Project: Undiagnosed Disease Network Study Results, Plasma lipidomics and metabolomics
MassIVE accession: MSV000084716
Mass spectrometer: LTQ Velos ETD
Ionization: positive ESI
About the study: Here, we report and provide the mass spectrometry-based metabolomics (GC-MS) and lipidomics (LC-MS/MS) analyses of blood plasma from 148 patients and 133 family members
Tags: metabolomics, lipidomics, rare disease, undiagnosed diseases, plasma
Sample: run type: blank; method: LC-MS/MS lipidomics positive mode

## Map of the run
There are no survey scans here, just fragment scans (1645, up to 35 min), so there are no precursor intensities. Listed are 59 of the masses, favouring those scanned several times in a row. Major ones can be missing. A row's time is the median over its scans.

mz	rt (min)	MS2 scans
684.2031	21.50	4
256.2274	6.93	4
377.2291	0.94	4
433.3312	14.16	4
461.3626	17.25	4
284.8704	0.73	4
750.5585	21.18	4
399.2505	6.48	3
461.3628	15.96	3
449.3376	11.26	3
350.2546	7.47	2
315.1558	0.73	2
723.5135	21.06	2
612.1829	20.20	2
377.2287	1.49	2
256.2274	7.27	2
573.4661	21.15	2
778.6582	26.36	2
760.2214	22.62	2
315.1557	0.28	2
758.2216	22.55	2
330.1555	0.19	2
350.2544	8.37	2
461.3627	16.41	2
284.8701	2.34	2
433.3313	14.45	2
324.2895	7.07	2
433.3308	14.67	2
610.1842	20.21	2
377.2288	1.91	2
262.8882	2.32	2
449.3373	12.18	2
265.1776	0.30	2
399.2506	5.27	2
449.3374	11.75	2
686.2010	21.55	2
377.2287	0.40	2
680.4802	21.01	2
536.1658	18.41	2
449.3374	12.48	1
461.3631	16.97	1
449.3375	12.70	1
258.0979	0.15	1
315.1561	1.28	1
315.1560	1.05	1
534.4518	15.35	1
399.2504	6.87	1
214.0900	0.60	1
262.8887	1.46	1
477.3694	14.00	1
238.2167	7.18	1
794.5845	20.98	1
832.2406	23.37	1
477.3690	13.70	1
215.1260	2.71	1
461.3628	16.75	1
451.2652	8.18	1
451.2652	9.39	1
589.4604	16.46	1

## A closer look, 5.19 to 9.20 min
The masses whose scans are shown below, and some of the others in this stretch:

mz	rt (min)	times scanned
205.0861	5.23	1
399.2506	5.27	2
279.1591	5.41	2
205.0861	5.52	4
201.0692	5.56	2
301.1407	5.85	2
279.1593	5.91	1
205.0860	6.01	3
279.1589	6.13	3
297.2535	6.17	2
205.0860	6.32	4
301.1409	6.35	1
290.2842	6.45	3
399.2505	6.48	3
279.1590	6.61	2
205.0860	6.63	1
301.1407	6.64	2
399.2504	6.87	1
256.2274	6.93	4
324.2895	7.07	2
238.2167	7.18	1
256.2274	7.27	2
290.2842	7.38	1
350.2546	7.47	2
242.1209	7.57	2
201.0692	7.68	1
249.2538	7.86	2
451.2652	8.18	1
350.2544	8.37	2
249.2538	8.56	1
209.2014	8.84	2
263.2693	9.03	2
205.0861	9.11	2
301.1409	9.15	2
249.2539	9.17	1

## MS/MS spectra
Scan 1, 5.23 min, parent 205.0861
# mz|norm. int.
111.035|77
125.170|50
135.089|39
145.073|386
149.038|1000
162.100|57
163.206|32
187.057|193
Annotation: Best ion formula, uncertain: C12H13O3+. This scan alone may not settle the call.

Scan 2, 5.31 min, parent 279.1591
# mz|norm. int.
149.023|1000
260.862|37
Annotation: Likely formula C16H22O4 ([M+H]+, ion C16H23O4+). Estimated probability 0.79. Likely class: Benzene and substituted derivatives.
Possible structures for C16H22O4 [M+H]+ (probability):
- Dibutyl phthalate, CCCCOC(=O)c1ccccc1C(=O)OCCCC, p=0.26
- Octyl hydrogen phthalate, CCCCCCCCOC(=O)c1ccccc1C(=O)O, p=0.06
- Diisobutyl phthalate, CC(C)COC(=O)c1ccccc1C(=O)OCC(C)C, p=0.06
- other, p=0.62
Peaks:
- 149.023: C8H5O3+

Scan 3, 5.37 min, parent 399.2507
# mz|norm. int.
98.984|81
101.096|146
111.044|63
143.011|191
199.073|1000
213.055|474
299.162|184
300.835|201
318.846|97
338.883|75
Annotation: Likely Tri(butoxyethyl)phosphate, CCCCOCCOP(=O)(OCCOCCCC)OCCOCCCC (C18H39O7P, [M+H]+). Estimated probability 0.86.
Possible structures for C18H39O7P [M+H]+ (probability):
- Tri(butoxyethyl)phosphate, CCCCOCCOP(=O)(OCCOCCCC)OCCOCCCC, p=0.86
- other, p=0.14
Peaks:
- 299.162: C12H28O6P+ (piece *OP(=O)(OCCOCCCC)OCCOCCCC)
- 199.073: C6H16O5P+
- 143.011: C2H8O5P+
- 111.044: C6H7O2+
- 101.096: C6H13O+ (piece *CCOCCCC)
- 98.984: H4O4P+

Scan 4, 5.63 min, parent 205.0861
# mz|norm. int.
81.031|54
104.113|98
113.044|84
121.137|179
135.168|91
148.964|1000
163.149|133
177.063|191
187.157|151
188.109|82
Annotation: Best ion formula, uncertain: C12H13O3+. This scan alone may not settle the call. Some main peaks are unassigned, so the spectrum may be mixed.

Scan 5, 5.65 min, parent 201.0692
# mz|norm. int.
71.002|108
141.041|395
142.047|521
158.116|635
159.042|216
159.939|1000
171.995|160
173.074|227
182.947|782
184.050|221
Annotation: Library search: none. Formula: undetermined. Precursor loses CO to 173.074.

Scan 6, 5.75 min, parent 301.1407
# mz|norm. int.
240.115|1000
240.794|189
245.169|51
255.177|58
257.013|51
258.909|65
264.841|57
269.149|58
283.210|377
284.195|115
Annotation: Best ion formula, uncertain: C16H22NaO4+. This scan alone may not settle the call.

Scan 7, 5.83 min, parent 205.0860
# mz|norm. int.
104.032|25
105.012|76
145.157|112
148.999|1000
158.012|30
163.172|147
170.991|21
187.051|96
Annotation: Best ion formula, uncertain: C12H13O3+. This scan alone may not settle the call. Some main peaks are unassigned, so the spectrum may be mixed.

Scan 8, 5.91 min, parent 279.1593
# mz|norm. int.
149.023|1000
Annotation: Likely formula C16H22O4 ([M+H]+, ion C16H23O4+). Estimated probability 0.79.
Possible structures for C16H22O4 [M+H]+ (probability):
- Octyl hydrogen phthalate, CCCCCCCCOC(=O)c1ccccc1C(=O)O, p=0.25
- Diisobutyl phthalate, CC(C)COC(=O)c1ccccc1C(=O)OCC(C)C, p=0.06
- Dibutyl phthalate, CCCCOC(=O)c1ccccc1C(=O)OCCCC, p=0.06
- other, p=0.63
Peaks:
- 149.023: C8H5O3+

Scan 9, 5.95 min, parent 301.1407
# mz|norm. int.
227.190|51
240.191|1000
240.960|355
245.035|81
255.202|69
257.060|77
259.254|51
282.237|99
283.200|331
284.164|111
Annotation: Best ion formula, uncertain: C16H22NaO4+. This scan alone may not settle the call. Some main peaks are unassigned, so the spectrum may be mixed.

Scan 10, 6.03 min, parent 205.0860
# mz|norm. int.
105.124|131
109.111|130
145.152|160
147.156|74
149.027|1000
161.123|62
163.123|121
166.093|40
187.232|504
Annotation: The ion is C12H13O3+. This scan alone may not settle the call. Some main peaks are unassigned, so the spectrum may be mixed.

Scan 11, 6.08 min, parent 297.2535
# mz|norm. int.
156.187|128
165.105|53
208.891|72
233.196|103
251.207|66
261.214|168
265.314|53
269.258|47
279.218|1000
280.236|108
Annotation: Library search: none. Ranked ion formulas (unconfirmed): C17H33N2O2+, score 0.25.

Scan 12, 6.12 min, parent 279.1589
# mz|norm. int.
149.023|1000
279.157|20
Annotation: Likely formula C16H22O4 ([M+H]+, ion C16H23O4+). Estimated probability 0.83.
Possible structures for C16H22O4 [M+H]+ (probability):
- Dibutyl phthalate, CCCCOC(=O)c1ccccc1C(=O)OCCCC, p=0.26
- Diisobutyl phthalate, CC(C)COC(=O)c1ccccc1C(=O)OCC(C)C, p=0.06
- Octyl hydrogen phthalate, CCCCCCCCOC(=O)c1ccccc1C(=O)O, p=0.06
- other, p=0.62
Peaks:
- 279.157: C16H23O4+ (precursor)
- 149.023: C8H5O3+

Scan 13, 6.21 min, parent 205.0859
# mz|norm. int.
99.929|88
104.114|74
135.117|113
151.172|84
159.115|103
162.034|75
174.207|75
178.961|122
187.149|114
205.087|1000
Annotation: Best ion formula, uncertain: C12H13O3+. This scan alone may not settle the call.

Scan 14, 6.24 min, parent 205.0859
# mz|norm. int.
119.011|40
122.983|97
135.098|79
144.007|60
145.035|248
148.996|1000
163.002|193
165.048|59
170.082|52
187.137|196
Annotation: The ion is C12H13O3+. This scan alone may not settle the call. Some main peaks are unassigned, so the spectrum may be mixed.

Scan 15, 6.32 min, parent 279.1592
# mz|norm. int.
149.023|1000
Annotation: Likely formula C16H22O4 ([M+H]+, ion C16H23O4+). Estimated probability 0.89. Likely class: Benzene and substituted derivatives. This scan alone may not settle the call.
Possible structures for C16H22O4 [M+H]+ (probability):
- Dibutyl phthalate, CCCCOC(=O)c1ccccc1C(=O)OCCCC, p=0.29
- Octyl hydrogen phthalate, CCCCCCCCOC(=O)c1ccccc1C(=O)O, p=0.05
- Diisobutyl phthalate, CC(C)COC(=O)c1ccccc1C(=O)OCC(C)C, p=0.05
- other, p=0.61
Peaks:
- 149.023: C8H5O3+

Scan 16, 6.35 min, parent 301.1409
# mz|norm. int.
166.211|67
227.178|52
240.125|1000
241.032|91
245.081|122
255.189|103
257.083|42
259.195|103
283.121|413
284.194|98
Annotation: The ion is C16H22NaO4+. Another ion of the same compound would help confirm this. Some main peaks are unassigned, so the spectrum may be mixed.

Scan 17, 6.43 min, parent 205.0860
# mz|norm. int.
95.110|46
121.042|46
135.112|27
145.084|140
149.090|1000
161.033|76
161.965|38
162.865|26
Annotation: Best ion formula, uncertain: C12H13O3+. This scan alone may not settle the call. Some main peaks are unassigned, so the spectrum may be mixed.

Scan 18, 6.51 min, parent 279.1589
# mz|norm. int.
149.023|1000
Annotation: Likely formula C16H22O4 ([M+H]+, ion C16H23O4+). Estimated probability 0.89. Likely class: Benzene and substituted derivatives. This scan alone may not settle the call.
Possible structures for C16H22O4 [M+H]+ (probability):
- Dibutyl phthalate, CCCCOC(=O)c1ccccc1C(=O)OCCCC, p=0.24
- Diisobutyl phthalate, CC(C)COC(=O)c1ccccc1C(=O)OCC(C)C, p=0.06
- Octyl hydrogen phthalate, CCCCCCCCOC(=O)c1ccccc1C(=O)O, p=0.06
- other, p=0.64
Peaks:
- 149.023: C8H5O3+

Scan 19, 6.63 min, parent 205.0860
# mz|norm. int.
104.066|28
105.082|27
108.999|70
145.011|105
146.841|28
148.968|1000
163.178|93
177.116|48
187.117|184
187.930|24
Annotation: Best ion formula, uncertain: C12H13O3+. This scan alone may not settle the call. Some main peaks are unassigned, so the spectrum may be mixed.

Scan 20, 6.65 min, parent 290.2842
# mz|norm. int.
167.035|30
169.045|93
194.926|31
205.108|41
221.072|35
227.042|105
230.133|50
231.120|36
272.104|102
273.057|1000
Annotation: Best ion formula, uncertain: C20H36N+. Some main peaks are unassigned, so the spectrum may be mixed.

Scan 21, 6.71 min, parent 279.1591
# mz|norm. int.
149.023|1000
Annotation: Likely formula C16H22O4 ([M+H]+, ion C16H23O4+). Estimated probability 0.83. Likely class: Benzene and substituted derivatives.
Possible structures for C16H22O4 [M+H]+ (probability):
- Dibutyl phthalate, CCCCOC(=O)c1ccccc1C(=O)OCCCC, p=0.26
- Diisobutyl phthalate, CC(C)COC(=O)c1ccccc1C(=O)OCC(C)C, p=0.07
- Octyl hydrogen phthalate, CCCCCCCCOC(=O)c1ccccc1C(=O)O, p=0.06
- other, p=0.61
Peaks:
- 149.023: C8H5O3+

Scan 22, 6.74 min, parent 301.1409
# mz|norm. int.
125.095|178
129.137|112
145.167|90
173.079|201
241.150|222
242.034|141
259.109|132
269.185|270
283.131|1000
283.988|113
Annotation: Best ion formula, uncertain: C16H22NaO4+. This scan alone may not settle the call. Estimated probability 0.56.
Peaks:
- 283.131: C16H20NaO3+ loss of H2O
- 173.079: C6H14NaO4+
- 125.095: C6H14NaO+

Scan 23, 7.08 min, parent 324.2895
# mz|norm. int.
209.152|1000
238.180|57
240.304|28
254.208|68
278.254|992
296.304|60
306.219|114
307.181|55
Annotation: Best ion formula, uncertain: C20H38NO2+. Some main peaks are unassigned, so the spectrum may be mixed.

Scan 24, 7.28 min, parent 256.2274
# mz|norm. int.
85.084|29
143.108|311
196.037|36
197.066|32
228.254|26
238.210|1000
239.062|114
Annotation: Best ion formula, uncertain: C15H30NO2+. This scan alone may not settle the call. Some main peaks are unassigned, so the spectrum may be mixed.

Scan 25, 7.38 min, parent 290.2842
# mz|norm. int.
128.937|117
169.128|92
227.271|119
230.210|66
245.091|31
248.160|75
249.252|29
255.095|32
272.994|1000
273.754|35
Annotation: Best ion formula, uncertain: C20H36N+. Some main peaks are unassigned, so the spectrum may be mixed.

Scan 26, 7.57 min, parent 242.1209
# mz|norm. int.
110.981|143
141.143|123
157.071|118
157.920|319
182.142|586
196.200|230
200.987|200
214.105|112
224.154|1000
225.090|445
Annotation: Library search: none. Formula: undetermined.

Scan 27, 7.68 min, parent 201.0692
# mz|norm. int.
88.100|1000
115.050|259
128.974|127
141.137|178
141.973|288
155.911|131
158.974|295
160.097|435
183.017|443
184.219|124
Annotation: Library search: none. Formula: undetermined. By mass alone: 115.050 C4H7N2O2+.

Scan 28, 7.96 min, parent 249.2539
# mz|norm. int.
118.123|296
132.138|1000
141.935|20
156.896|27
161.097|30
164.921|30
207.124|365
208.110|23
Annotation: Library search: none. Formula: undetermined. By mass alone: 132.138 C7H18NO+, 118.123 C6H16NO+.

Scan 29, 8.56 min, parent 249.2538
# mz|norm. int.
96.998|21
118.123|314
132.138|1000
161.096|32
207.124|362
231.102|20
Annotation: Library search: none. Formula: undetermined. By mass alone: 132.138 C7H18NO+, 118.123 C6H16NO+.

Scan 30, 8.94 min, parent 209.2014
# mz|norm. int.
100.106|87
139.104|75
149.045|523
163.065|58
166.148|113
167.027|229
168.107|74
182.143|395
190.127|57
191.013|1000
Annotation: Best ion formula, uncertain: C13H25N2+. This scan alone may not settle the call. Some main peaks are unassigned, so the spectrum may be mixed.

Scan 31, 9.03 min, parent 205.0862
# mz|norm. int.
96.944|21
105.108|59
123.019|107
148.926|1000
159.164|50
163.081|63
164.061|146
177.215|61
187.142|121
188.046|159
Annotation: Best ion formula, uncertain: C12H13O3+. This scan alone may not settle the call. Some main peaks are unassigned, so the spectrum may be mixed.

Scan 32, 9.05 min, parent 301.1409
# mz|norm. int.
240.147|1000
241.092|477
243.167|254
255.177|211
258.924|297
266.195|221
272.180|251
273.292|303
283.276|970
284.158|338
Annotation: Best ion formula, uncertain: C16H22NaO4+. This scan alone may not settle the call. Some main peaks are unassigned, so the spectrum may be mixed.

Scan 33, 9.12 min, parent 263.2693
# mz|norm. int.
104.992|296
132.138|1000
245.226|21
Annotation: Best ion formula, uncertain: C14H35N2O2+. This scan alone may not settle the call. Estimated probability 0.73.
Peaks:
- 132.138: C7H18NO+

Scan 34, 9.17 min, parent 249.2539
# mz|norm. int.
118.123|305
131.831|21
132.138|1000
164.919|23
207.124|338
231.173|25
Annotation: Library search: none. Formula: undetermined. By mass alone: 132.138 C7H18NO+, 118.123 C6H16NO+.

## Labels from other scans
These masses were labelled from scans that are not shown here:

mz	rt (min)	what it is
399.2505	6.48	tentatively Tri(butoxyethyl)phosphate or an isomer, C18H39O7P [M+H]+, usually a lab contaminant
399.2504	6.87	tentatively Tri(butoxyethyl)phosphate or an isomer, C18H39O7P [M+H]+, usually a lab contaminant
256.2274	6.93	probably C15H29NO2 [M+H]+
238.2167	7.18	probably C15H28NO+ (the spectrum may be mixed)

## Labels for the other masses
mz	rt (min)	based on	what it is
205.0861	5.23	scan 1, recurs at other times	tentatively C12H13O3+ (perhaps background, or a peak's tail)
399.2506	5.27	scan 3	likely Tri(butoxyethyl)phosphate, C18H39O7P [M+H]+, usually a lab contaminant
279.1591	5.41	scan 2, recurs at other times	probably C16H22O4 [M+H]+ (perhaps background, or a peak's tail)
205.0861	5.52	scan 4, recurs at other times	tentatively C12H13O3+ (the spectrum may be mixed) (perhaps background, or a peak's tail)
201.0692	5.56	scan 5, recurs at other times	unknown (perhaps background, or a peak's tail)
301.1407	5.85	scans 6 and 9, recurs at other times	tentatively C16H22NaO4+ (perhaps background, or a peak's tail)
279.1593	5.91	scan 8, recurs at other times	probably C16H22O4 [M+H]+ (perhaps background, or a peak's tail)
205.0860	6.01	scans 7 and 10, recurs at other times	tentatively C12H13O3+ (the spectrum may be mixed) (perhaps background, or a peak's tail)
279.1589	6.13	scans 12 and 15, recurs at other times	probably C16H22O4 [M+H]+ (perhaps background, or a peak's tail)
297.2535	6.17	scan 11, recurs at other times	unknown (perhaps background, or a peak's tail)
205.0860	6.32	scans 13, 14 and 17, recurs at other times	tentatively C12H13O3+ (perhaps background, or a peak's tail)
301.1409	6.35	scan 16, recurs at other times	probably C16H22NaO4+ (the spectrum may be mixed) (perhaps background, or a peak's tail)
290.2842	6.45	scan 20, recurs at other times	tentatively C20H36N+ (the spectrum may be mixed) (perhaps background, or a peak's tail)
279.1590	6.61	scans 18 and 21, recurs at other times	probably C16H22O4 [M+H]+ (perhaps background, or a peak's tail)
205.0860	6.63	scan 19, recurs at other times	tentatively C12H13O3+ (the spectrum may be mixed) (perhaps background, or a peak's tail)
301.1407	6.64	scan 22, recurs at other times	tentatively C16H22NaO4+ (perhaps background, or a peak's tail)
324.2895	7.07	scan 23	tentatively C20H38NO2+ (the spectrum may be mixed)
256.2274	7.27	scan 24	tentatively C15H30NO2+ (the spectrum may be mixed)
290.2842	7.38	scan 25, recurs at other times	tentatively C20H36N+ (the spectrum may be mixed) (perhaps background, or a peak's tail)
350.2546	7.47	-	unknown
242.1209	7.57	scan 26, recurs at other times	unknown (perhaps background, or a peak's tail)
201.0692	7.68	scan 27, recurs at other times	unknown (perhaps background, or a peak's tail)
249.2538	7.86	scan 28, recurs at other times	unknown (perhaps background, or a peak's tail)
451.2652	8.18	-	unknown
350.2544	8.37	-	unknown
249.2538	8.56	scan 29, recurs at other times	unknown (perhaps background, or a peak's tail)
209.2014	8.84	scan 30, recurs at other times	tentatively C13H25N2+ (the spectrum may be mixed) (perhaps background, or a peak's tail)
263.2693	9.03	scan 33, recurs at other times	tentatively C14H35N2O2+ (perhaps background, or a peak's tail)
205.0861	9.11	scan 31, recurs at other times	tentatively C12H13O3+ (the spectrum may be mixed) (perhaps background, or a peak's tail)
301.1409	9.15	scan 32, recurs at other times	tentatively C16H22NaO4+ (the spectrum may be mixed) (perhaps background, or a peak's tail)
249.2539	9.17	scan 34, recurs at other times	unknown (perhaps background, or a peak's tail)